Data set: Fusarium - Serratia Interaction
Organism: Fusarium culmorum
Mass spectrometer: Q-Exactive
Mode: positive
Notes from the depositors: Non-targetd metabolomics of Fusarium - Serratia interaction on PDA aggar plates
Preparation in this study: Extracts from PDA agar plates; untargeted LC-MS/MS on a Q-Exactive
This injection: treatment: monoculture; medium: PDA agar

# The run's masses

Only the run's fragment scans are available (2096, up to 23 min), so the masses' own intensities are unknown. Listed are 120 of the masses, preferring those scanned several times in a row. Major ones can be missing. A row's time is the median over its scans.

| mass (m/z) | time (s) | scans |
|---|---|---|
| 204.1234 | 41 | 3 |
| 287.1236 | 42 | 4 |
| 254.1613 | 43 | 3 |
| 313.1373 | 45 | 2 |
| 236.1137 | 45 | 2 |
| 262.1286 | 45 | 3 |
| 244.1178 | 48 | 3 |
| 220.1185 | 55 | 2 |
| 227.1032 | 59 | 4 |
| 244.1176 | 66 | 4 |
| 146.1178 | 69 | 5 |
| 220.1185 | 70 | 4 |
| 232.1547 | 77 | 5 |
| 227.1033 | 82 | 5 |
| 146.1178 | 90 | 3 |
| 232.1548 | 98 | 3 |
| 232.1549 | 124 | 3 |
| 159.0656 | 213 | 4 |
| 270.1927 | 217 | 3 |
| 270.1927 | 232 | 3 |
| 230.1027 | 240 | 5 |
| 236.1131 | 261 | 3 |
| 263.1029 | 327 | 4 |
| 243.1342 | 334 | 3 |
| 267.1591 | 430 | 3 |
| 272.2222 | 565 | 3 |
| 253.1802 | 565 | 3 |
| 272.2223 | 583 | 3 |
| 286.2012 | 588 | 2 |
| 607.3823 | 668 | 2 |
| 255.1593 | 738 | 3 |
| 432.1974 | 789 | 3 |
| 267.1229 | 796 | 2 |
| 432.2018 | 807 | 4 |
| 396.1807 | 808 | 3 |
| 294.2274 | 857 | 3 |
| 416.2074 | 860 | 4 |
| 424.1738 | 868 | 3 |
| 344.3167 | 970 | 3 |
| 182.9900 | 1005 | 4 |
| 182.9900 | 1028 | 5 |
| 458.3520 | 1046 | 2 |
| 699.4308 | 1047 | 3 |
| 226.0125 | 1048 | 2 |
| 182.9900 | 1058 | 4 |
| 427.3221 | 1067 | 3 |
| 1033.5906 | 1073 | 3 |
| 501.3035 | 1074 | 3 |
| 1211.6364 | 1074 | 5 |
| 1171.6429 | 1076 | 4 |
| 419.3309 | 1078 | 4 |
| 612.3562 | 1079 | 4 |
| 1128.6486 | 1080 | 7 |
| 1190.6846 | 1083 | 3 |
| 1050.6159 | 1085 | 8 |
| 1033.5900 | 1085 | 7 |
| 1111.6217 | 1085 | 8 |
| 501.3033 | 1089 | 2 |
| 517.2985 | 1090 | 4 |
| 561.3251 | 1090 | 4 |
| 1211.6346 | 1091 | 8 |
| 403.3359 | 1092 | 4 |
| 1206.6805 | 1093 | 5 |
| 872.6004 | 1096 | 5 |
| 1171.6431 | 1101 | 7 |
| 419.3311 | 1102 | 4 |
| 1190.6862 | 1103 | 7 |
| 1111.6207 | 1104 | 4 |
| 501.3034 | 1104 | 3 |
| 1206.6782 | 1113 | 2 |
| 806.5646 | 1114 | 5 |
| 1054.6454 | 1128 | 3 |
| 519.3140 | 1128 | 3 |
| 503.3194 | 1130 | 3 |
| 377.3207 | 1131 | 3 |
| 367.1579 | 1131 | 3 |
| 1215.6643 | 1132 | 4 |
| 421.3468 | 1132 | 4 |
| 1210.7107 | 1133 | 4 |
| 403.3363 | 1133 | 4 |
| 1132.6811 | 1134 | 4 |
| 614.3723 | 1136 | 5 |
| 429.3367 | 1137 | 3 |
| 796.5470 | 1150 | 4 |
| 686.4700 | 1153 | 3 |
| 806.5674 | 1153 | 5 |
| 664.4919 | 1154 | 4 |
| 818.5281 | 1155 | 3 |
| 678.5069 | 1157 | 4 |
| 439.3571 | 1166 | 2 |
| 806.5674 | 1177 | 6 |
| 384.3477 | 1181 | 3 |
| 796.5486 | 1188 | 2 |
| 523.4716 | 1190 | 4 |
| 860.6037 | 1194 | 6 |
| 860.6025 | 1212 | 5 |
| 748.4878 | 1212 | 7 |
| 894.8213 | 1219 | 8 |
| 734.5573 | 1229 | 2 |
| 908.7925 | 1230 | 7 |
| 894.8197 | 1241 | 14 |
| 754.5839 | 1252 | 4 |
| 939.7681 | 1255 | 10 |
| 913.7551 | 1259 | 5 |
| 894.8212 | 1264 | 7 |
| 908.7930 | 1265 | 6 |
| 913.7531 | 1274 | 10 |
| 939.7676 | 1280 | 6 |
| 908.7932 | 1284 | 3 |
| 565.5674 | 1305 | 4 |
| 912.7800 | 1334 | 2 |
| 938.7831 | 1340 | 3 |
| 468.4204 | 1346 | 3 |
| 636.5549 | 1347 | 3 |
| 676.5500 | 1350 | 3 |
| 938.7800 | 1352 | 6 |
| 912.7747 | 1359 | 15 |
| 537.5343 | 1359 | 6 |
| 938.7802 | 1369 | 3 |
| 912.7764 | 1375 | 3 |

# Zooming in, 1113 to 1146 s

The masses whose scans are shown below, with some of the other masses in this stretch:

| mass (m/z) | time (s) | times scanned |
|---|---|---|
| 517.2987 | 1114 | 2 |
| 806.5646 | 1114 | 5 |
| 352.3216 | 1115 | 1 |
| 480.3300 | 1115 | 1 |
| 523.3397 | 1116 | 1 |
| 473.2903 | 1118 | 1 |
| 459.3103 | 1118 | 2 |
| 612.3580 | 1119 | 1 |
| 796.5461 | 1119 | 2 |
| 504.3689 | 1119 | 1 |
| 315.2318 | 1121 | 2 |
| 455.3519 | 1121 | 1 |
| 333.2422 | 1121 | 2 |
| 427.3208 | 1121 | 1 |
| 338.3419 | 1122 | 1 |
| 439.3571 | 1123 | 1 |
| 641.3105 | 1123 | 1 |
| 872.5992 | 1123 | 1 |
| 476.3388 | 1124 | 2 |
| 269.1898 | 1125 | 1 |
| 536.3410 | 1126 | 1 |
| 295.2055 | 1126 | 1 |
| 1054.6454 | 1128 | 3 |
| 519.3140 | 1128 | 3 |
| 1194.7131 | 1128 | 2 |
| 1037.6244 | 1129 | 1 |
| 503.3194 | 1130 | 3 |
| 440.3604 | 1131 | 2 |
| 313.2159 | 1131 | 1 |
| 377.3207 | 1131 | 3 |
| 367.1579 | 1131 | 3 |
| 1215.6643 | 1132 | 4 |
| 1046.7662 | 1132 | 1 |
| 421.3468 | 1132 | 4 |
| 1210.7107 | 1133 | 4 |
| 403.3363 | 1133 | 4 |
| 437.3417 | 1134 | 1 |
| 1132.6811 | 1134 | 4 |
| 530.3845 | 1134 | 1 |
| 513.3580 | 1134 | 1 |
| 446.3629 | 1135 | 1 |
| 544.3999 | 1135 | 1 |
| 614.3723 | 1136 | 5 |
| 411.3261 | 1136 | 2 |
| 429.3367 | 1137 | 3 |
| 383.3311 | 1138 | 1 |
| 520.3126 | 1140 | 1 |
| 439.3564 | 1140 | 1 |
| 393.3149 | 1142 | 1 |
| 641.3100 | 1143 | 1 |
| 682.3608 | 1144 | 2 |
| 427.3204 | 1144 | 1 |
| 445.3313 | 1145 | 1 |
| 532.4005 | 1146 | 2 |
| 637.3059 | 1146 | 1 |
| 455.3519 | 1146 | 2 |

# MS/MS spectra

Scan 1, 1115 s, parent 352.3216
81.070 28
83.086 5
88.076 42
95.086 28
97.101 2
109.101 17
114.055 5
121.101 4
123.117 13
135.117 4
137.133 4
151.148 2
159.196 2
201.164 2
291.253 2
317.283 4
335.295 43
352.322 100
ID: The ion is C22H42NO2+. (p = 1.00).
Annotated peaks:
  81.070 C6H9+
  83.086 C6H11+
  95.086 C7H11+
  97.101 C7H13+
  109.101 C8H13+
  121.101 C9H13+
  123.117 C9H15+
  135.117 C10H15+
  137.133 C10H17+
  151.148 C11H19+
  317.283 C22H37O+ (H2O + NH3 lost)
  335.295 C22H39O2+ (NH3 lost)
  352.322 C22H42NO2+ precursor

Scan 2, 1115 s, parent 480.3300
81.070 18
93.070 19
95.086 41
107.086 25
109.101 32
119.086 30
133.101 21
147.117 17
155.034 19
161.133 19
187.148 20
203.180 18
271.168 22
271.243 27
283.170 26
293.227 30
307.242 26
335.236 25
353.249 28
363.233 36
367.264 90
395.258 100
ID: Low-mass fragments fit 161.133 C12H17+, 155.034 C7H7O4+, 147.117 C11H15+, 133.101 C10H13+, 119.086 C9H11+, 109.101 C8H13+, 107.086 C8H11+, 95.086 C7H11+, 93.070 C7H9+, 81.070 C6H9+.

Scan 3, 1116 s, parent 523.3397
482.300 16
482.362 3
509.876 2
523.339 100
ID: [M+Na]+ of C31H48O5, probably Tisocalcitate, C=C1C(=CC=C2CCCC3(C)C2CCC3C(C)C=CC(O)C(C)(C)C(=O)OC(C)C)CC(O)CC1O. (p = 0.79).
Candidates for C31H48O5 [M+Na]+, with the chance of each:
  Tisocalcitate, C=C1C(=CC=C2CCCC3(C)C2CCC3C(C)C=CC(O)C(C)(C)C(=O)OC(C)C)CC(O)CC1O 0.79
  not listed 0.21
Annotated peaks:
  482.300 C28H43NaO5+•
  523.339 C31H48NaO5+ precursor

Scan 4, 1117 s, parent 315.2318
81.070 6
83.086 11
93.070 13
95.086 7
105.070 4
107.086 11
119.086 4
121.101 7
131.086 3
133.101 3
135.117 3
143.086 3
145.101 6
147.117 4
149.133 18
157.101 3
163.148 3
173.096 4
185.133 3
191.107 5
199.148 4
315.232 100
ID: The ion is C21H31O2+. (p = 0.99).
Annotated peaks:
  81.070 C6H9+
  83.086 C6H11+
  93.070 C7H9+
  95.086 C7H11+
  105.070 C8H9+
  107.086 C8H11+
  119.086 C9H11+
  121.101 C9H13+
  131.086 C10H11+
  133.101 C10H13+
  135.117 C10H15+
  143.086 C11H11+
  145.101 C11H13+
  147.117 C11H15+
  149.133 C11H17+
  157.101 C12H13+
  163.148 C12H19+
  173.096 C12H13O+
  185.133 C14H17+
  191.107 C12H15O2+
  199.148 C15H19+
  315.232 C21H31O2+ precursor

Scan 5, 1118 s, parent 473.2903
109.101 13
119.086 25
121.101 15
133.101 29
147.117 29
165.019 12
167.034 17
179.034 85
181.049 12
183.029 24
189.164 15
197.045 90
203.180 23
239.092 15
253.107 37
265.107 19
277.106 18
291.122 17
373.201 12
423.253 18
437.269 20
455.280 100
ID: The ion is C28H41O6+. (p = 0.99).
Annotated peaks:
  109.101 C8H13+
  119.086 C9H11+
  121.101 C9H13+
  133.101 C10H13+
  147.117 C11H15+
  165.019 C8H5O4+
  167.034 C8H7O4+
  179.034 C9H7O4+
  181.049 C9H9O4+
  183.029 C8H7O5+
  189.164 C14H21+
  197.045 C9H9O5+
  203.180 C15H23+
  239.092 C12H15O5+
  253.107 C13H17O5+
  265.107 C14H17O5+
  277.106 C15H17O5+
  291.122 C16H19O5+
  373.201 C22H29O5+
  423.253 C27H35O4+
  437.269 C28H37O4+ (2 H2O lost)
  455.280 C28H39O5+ (H2O lost)

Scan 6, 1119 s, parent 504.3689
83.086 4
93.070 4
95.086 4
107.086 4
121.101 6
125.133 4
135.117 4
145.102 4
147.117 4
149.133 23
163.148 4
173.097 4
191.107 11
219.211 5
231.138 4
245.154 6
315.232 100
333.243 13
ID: The ion is C30H50NO5+. (p = 0.96).
Annotated peaks:
  83.086 C6H11+
  107.086 C8H11+
  121.101 C9H13+
  145.102 C11H13+
  149.133 C11H17+
  191.107 C12H15O2+
  219.211 C16H27+
  245.154 C16H21O2+
  315.232 C21H31O2+
  333.243 C21H33O3+

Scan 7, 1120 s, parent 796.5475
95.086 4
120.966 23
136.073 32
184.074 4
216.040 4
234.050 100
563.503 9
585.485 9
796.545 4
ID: Best ion formula, uncertain: C42H80NNaO9P+. (p = 0.66).
Annotated peaks:
  136.073 C6H11NNaO+
  216.040 C6H12NNaO4P+
  234.050 C6H14NNaO5P+
  585.485 C36H66NaO4+
  796.545 C42H80NNaO9P+ precursor

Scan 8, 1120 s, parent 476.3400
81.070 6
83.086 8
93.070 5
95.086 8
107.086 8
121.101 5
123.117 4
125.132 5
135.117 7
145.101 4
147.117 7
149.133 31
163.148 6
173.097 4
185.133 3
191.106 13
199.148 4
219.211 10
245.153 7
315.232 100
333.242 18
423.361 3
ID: Tentatively Chaxine B, CC(C)C(C)C=CC(C)C1CCC2C(=CC(=O)OC3(C)CCC(O)CC3=O)C(=O)CCC21C or a related isomer (C28H42O5, [M+NH4]+). (p = 0.51). Class: Prenol lipids.
Candidates for C28H42O5 [M+NH4]+, with the chance of each:
  Chaxine B, CC(C)C(C)C=CC(C)C1CCC2C(=CC(=O)OC3(C)CCC(O)CC3=O)C(=O)CCC21C 0.41
  CC(C)C(C)C=CC(C)C1CCC2C(=CC(=O)OC3CCC(C)(O)C(=O)C3)C(=O)CCC21C 0.06
  not listed 0.53
Annotated peaks:
  81.070 C6H9+
  83.086 C6H11+
  93.070 C7H9+
  95.086 C7H11+
  107.086 C8H11+
  121.101 C9H13+
  125.132 C9H17+
  135.117 C10H15+
  145.101 C11H13+
  147.117 C11H15+
  149.133 C11H17+
  163.148 C12H19+
  173.097 C12H13O+
  191.106 C12H15O2+
  219.211 C16H27+
  245.153 C16H21O2+
  315.232 C21H31O2+
  333.242 C21H33O3+

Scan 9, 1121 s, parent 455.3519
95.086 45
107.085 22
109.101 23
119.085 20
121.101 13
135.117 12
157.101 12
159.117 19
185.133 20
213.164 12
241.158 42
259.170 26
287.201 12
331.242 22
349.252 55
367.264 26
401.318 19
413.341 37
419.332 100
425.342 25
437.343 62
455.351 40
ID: Best ion formula, uncertain: C30H47O3+. (p = 0.69).
Annotated peaks:
  95.086 C7H11+
  107.085 C8H11+
  109.101 C8H13+
  119.085 C9H11+
  121.101 C9H13+
  135.117 C10H15+
  157.101 C12H13+
  159.117 C12H15+
  185.133 C14H17+
  213.164 C16H21+
  241.158 C17H21O+
  259.170 C17H23O2+
  287.201 C19H27O2+
  367.264 C25H35O2+ (C5H12O lost)
  413.341 C28H45O2+ (C2H2O lost)
  419.332 C30H43O+ (2 H2O lost)
  425.342 C29H45O2+ (CH2O lost)
  437.343 C30H45O2+ (H2O lost)
  455.351 C30H47O3+ precursor

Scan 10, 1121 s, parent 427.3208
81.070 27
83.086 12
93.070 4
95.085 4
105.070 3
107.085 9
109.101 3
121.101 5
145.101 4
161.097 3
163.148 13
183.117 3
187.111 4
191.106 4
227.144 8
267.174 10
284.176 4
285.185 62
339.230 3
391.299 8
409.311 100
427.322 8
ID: The ion is C28H43O3+. (p = 1.00).
Annotated peaks:
  81.070 C6H9+
  83.086 C6H11+
  93.070 C7H9+
  107.085 C8H11+
  121.101 C9H13+
  163.148 C12H19+
  227.144 C16H19O+
  267.174 C19H23O+
  285.185 C19H25O2+
  391.299 C28H39O+ (2 H2O lost)
  409.311 C28H41O2+ (H2O lost)
  427.322 C28H43O3+ precursor

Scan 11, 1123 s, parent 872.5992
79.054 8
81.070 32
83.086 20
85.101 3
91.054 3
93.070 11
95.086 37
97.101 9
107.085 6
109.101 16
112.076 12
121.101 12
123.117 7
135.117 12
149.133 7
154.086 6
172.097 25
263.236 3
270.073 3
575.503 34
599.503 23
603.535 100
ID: Likely formula C47H86NO11P ([M+H]+, ion C47H87NO11P+). (p = 0.75).
Annotated peaks:
  79.054 C6H7+
  81.070 C6H9+
  83.086 C6H11+
  93.070 C7H9+
  95.086 C7H11+
  97.101 C7H13+
  107.085 C8H11+
  109.101 C8H13+
  112.076 C6H10NO+
  121.101 C9H13+
  123.117 C9H15+
  135.117 C10H15+
  149.133 C11H17+
  154.086 C8H12NO2+
  172.097 C8H14NO3+
  575.503 C37H67O4+
  599.503 C39H67O4+
  603.535 C39H71O4+

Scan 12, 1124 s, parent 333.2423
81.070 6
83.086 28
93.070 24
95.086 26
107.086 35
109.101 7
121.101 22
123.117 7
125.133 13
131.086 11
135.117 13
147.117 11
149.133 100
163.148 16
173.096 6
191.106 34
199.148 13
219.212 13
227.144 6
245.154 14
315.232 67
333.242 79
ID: The ion is C21H33O3+. (p = 1.00).
Annotated peaks:
  81.070 C6H9+
  83.086 C6H11+
  93.070 C7H9+
  95.086 C7H11+
  107.086 C8H11+
  109.101 C8H13+
  121.101 C9H13+
  123.117 C9H15+
  125.133 C9H17+
  131.086 C10H11+
  135.117 C10H15+
  147.117 C11H15+
  149.133 C11H17+
  163.148 C12H19+
  173.096 C12H13O+
  191.106 C12H15O2+
  199.148 C15H19+
  219.212 C16H27+
  245.154 C16H21O2+ (C5H12O lost)
  315.232 C21H31O2+ (H2O lost)
  333.242 C21H33O3+ precursor

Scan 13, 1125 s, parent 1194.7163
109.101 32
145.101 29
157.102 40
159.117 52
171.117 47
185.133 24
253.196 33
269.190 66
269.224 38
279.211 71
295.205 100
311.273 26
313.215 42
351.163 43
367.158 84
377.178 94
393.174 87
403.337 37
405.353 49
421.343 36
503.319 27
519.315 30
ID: Low-mass fragments fit 171.117 C13H15+, 159.117 C12H15+, 157.102 C12H13+, 145.101 C11H13+, 109.101 C8H13+.

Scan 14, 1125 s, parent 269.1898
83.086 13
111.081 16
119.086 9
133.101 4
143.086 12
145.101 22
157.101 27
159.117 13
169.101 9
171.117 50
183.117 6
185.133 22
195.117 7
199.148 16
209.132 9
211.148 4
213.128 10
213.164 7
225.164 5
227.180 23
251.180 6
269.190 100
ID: The ion is C19H25O+. (p = 1.00).
Annotated peaks:
  83.086 C6H11+
  111.081 C7H11O+
  119.086 C9H11+
  133.101 C10H13+
  143.086 C11H11+
  145.101 C11H13+
  157.101 C12H13+
  159.117 C12H15+
  169.101 C13H13+
  171.117 C13H15+ (C6H10O lost)
  183.117 C14H15+ (C5H10O lost)
  185.133 C14H17+ (C5H8O lost)
  195.117 C15H15+ (C4H10O lost)
  199.148 C15H19+ (C4H6O lost)
  209.132 C16H17+ (C3H8O lost)
  211.148 C16H19+ (C3H6O lost)
  213.128 C15H17O+ (C4H8 lost)
  213.164 C16H21+ (C3H4O lost)
  225.164 C17H21+ (C2H4O lost)
  227.180 C17H23+ (C2H2O lost)
  251.180 C19H23+ (H2O lost)
  269.190 C19H25O+ precursor

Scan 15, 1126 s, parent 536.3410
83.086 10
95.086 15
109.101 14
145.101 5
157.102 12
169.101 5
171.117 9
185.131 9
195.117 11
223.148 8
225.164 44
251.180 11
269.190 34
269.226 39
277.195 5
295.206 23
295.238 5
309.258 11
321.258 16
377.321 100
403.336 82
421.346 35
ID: Low-mass fragments fit 171.117 C13H15+, 157.102 C12H13+, 145.101 C11H13+, 109.101 C8H13+, 95.086 C7H11+, 83.086 C6H11+.

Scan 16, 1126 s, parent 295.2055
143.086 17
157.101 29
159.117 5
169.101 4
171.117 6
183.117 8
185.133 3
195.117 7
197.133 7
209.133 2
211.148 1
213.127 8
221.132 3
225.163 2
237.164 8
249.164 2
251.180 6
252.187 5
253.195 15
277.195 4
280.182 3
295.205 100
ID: Best ion formula, uncertain: C21H27O+. (p = 0.70).
Annotated peaks:
  143.086 C11H11+
  157.101 C12H13+
  159.117 C12H15+
  169.101 C13H13+
  171.117 C13H15+
  183.117 C14H15+
  185.133 C14H17+
  195.117 C15H15+
  197.133 C15H17+ (C6H10O lost)
  209.133 C16H17+ (C5H10O lost)
  211.148 C16H19+ (C5H8O lost)
  213.127 C15H17O+ (C6H10 lost)
  221.132 C17H17+ (C4H10O lost)
  225.163 C17H21+ (C4H6O lost)
  237.164 C18H21+ (C3H6O lost)
  249.164 C19H21+ (C2H6O lost)
  251.180 C19H23+ (C2H4O lost)
  252.187 C19H24+•
  253.195 C19H25+ (C2H2O lost)
  277.195 C21H25+ (H2O lost)
  280.182 C20H24O+•
  295.205 C21H27O+ precursor

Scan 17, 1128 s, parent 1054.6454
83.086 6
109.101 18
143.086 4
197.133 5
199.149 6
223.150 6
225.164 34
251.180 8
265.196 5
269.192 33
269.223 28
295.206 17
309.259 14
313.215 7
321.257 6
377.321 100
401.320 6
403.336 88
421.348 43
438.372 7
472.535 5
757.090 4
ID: Low-mass fragments fit 109.101 C8H13+, 83.086 C6H11+.

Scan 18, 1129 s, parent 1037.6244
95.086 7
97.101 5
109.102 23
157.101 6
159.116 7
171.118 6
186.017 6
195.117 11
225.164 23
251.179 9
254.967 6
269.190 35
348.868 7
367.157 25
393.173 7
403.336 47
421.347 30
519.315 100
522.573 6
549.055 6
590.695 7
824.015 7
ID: The ion at 519.315 would be the monomer if this is a proton-bound dimer. Low-mass fragments fit 157.101 C12H13+, 109.102 C8H13+, 97.101 C7H13+, 95.086 C7H11+.

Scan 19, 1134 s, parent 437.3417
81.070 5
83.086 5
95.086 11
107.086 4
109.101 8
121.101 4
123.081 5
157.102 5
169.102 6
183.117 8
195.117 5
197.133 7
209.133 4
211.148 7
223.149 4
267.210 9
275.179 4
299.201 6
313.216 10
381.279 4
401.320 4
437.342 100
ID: The ion is C30H45O2+. (p = 0.99).
Annotated peaks:
  81.070 C6H9+
  83.086 C6H11+
  95.086 C7H11+
  107.086 C8H11+
  109.101 C8H13+
  121.101 C9H13+
  123.081 C8H11O+
  157.102 C12H13+
  169.102 C13H13+
  183.117 C14H15+
  195.117 C15H15+
  197.133 C15H17+
  209.133 C16H17+
  211.148 C16H19+
  223.149 C17H19+
  267.210 C20H27+
  299.201 C20H27O2+
  313.216 C21H29O2+
  381.279 C26H37O2+ (C4H8 lost)
  401.320 C30H41+ (2 H2O lost)
  437.342 C30H45O2+ precursor

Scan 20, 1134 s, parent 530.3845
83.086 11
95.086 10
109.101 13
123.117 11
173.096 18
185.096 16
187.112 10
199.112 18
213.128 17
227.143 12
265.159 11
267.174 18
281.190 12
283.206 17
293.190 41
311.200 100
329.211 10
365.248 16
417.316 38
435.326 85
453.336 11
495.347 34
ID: Likely formula C32H48O5 ([M+NH4]+, ion C32H52NO5+). (p = 0.92).
Annotated peaks:
  83.086 C6H11+
  95.086 C7H11+
  109.101 C8H13+
  123.117 C9H15+
  173.096 C12H13O+
  185.096 C13H13O+
  187.112 C13H15O+
  199.112 C14H15O+
  213.128 C15H17O+
  227.143 C16H19O+
  265.159 C19H21O+
  267.174 C19H23O+
  281.190 C20H25O+
  283.206 C20H27O+
  311.200 C21H27O2+
  329.211 C21H29O3+
  417.316 C30H41O+
  435.326 C30H43O2+
  453.336 C30H45O3+ (C2H7NO2 lost)
  495.347 C32H47O4+ (H2O + NH3 lost)

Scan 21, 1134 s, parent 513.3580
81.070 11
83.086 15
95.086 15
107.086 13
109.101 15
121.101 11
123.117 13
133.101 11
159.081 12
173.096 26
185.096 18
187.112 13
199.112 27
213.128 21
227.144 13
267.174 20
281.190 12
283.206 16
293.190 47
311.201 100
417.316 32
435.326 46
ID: Elutes with scan 20, and together they fit one molecule, C32H48O5, as [M+NH4]+ there and [M+H]+ here. That would make the ion C32H49O5+.
Annotated peaks:
  81.070 C6H9+
  83.086 C6H11+
  95.086 C7H11+
  107.086 C8H11+
  109.101 C8H13+
  121.101 C9H13+
  123.117 C9H15+
  133.101 C10H13+
  159.081 C11H11O+
  173.096 C12H13O+
  185.096 C13H13O+
  187.112 C13H15O+
  199.112 C14H15O+
  213.128 C15H17O+
  227.144 C16H19O+
  267.174 C19H23O+
  281.190 C20H25O+
  283.206 C20H27O+
  293.190 C21H25O+
  311.201 C21H27O2+
  417.316 C30H41O+
  435.326 C30H43O2+ (C2H6O3 lost)

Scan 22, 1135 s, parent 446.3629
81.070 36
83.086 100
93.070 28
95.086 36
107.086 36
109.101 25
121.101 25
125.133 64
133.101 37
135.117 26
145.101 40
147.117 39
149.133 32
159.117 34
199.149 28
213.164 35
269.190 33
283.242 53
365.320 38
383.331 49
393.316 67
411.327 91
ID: Likely formula C28H44O3 ([M+NH4]+, ion C28H48NO3+). (p = 0.94).
Annotated peaks:
  81.070 C6H9+
  83.086 C6H11+
  93.070 C7H9+
  95.086 C7H11+
  107.086 C8H11+
  109.101 C8H13+
  121.101 C9H13+
  125.133 C9H17+
  133.101 C10H13+
  135.117 C10H15+
  145.101 C11H13+
  147.117 C11H15+
  149.133 C11H17+
  159.117 C12H15+
  199.149 C15H19+
  213.164 C16H21+
  283.242 C21H31+
  365.320 C27H41+
  383.331 C27H43O+ (CH5NO2 lost)
  393.316 C28H41O+ (2 H2O + NH3 lost)
  411.327 C28H43O2+ (H2O + NH3 lost)

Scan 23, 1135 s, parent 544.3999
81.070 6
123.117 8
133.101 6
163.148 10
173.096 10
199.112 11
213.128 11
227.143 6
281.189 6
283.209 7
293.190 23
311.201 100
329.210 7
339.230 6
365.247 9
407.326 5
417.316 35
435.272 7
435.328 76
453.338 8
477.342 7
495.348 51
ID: Likely formula C33H50O5 ([M+NH4]+, ion C33H54NO5+). (p = 0.95).
Annotated peaks:
  81.070 C6H9+
  123.117 C9H15+
  133.101 C10H13+
  163.148 C12H19+
  173.096 C12H13O+
  199.112 C14H15O+
  213.128 C15H17O+
  227.143 C16H19O+
  281.189 C20H25O+
  293.190 C21H25O+
  311.201 C21H27O2+
  329.210 C21H29O3+
  417.316 C30H41O+
  435.328 C30H43O2+
  453.338 C30H45O3+ (C3H9NO2 lost)
  495.348 C32H47O4+

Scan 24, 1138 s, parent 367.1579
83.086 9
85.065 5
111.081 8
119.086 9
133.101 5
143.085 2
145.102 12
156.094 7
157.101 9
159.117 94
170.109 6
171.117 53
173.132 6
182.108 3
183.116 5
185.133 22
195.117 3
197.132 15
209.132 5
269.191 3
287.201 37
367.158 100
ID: Neutral losses: SO3 to 287.201. Candidate ion formulas, none certain: C19H27O5S+, score 0.64. If C19H27O5S+: assigned ions: 287.201 C19H27O2+, 209.132 C16H17+, 197.132 C15H17+, 185.133 C14H17+, 183.116 C14H15+, 173.132 C13H17+, 171.117 C13H15+, 159.117 C12H15+, 157.101 C12H13+, 145.102 C11H13+, 133.101 C10H13+, 119.086 C9H11+, 111.081 C7H11O+, 85.065 C5H9O+, 83.086 C6H11+.

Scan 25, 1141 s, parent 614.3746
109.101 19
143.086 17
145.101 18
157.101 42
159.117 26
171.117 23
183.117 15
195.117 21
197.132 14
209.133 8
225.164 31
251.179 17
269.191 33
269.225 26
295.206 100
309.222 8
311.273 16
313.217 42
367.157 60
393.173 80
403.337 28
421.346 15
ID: Low-mass fragments fit 171.117 C13H15+, 159.117 C12H15+, 157.101 C12H13+, 145.101 C11H13+, 143.086 C11H11+, 109.101 C8H13+. Candidate ion formulas, none certain: C41H48N3O2+, score 0.11.

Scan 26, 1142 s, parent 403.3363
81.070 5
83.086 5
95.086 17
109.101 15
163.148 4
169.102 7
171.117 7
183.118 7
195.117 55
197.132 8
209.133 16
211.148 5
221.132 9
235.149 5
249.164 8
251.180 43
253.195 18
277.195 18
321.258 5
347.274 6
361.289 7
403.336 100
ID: Best ion formula, uncertain: C30H43+. (p = 0.54).
Annotated peaks:
  81.070 C6H9+
  83.086 C6H11+
  95.086 C7H11+
  109.101 C8H13+
  163.148 C12H19+
  169.102 C13H13+
  171.117 C13H15+
  183.118 C14H15+
  195.117 C15H15+
  197.132 C15H17+
  209.133 C16H17+
  211.148 C16H19+
  221.132 C17H17+
  235.149 C18H19+
  249.164 C19H21+
  251.180 C19H23+
  253.195 C19H25+
  277.195 C21H25+
  321.258 C24H33+ (C6H10 lost)
  347.274 C26H35+ (C4H8 lost)
  361.289 C27H37+ (C3H6 lost)
  403.336 C30H43+ precursor

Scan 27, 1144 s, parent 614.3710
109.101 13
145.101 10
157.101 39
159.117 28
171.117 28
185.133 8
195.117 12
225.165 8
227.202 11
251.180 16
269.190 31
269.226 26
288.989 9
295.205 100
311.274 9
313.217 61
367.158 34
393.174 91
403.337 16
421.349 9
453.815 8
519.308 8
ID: Low-mass fragments fit 171.117 C13H15+, 159.117 C12H15+, 157.101 C12H13+, 145.101 C11H13+, 109.101 C8H13+.

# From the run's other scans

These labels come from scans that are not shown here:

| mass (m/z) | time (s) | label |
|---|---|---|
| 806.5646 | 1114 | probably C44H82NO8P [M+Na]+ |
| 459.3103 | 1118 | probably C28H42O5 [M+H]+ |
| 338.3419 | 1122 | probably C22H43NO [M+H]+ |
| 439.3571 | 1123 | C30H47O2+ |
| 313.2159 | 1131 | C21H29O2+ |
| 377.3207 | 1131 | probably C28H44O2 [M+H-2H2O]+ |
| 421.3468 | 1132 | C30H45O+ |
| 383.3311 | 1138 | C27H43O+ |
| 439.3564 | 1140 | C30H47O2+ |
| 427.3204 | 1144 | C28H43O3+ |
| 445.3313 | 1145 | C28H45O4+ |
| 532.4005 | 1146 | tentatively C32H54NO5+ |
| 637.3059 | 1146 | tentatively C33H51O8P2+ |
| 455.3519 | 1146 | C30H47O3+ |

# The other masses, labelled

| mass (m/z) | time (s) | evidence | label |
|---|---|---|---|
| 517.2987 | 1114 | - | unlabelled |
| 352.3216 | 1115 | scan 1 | C22H42NO2+ |
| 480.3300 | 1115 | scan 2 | unlabelled |
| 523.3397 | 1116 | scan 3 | likely Tisocalcitate, C31H48O5 [M+Na]+ |
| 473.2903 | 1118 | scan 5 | C28H41O6+ |
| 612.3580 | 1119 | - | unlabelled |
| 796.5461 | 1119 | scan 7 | tentatively C42H80NNaO9P+ |
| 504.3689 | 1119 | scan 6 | C30H50NO5+ |
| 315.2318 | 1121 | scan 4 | C21H31O2+ |
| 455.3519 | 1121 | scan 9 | tentatively C30H47O3+ |
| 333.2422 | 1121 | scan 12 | C21H33O3+ |
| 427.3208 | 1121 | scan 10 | C28H43O3+ |
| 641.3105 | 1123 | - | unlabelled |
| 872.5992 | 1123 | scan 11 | probably C47H86NO11P [M+H]+ |
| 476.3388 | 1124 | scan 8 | tentatively Chaxine B or an isomer, C28H42O5 [M+NH4]+ |
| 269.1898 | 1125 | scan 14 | C19H25O+ |
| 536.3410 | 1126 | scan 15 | unlabelled |
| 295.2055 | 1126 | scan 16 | tentatively C21H27O+ |
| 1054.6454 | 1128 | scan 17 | unlabelled |
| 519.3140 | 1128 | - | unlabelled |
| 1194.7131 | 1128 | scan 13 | unlabelled |
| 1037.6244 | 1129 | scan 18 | unlabelled |
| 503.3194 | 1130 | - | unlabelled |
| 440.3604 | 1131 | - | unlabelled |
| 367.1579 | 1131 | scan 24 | unlabelled |
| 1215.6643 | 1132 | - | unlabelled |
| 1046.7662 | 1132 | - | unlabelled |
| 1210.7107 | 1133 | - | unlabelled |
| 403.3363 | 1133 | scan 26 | tentatively C30H43+ |
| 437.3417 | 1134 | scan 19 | C30H45O2+ |
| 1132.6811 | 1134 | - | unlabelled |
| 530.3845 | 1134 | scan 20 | probably C32H48O5 [M+NH4]+ |
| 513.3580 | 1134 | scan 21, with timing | probably [M+H]+ of the molecule that gives 530.3845 (C32H48O5) |
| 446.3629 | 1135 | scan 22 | probably C28H44O3 [M+NH4]+ |
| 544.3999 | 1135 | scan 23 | probably C33H50O5 [M+NH4]+ |
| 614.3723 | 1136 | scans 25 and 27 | unlabelled |
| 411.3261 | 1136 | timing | probably [M+H-H2O]+ of the molecule that gives 446.3629 (C28H44O3) |
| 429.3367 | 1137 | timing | probably [M+H]+ of the molecule that gives 446.3629 (C28H44O3) |
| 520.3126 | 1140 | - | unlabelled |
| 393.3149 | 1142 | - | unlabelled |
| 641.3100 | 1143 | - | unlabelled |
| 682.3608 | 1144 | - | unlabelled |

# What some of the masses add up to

- At 1134 s, 2 masses probably come from one molecule, C32H48O5: 530.3845 [M+NH4]+ and 513.3580 [M+H]+.
- At 1135 s, 3 masses probably come from one molecule, C28H44O3: 446.3629 [M+NH4]+, 429.3367 [M+H]+ and 411.3261 [M+H-H2O]+.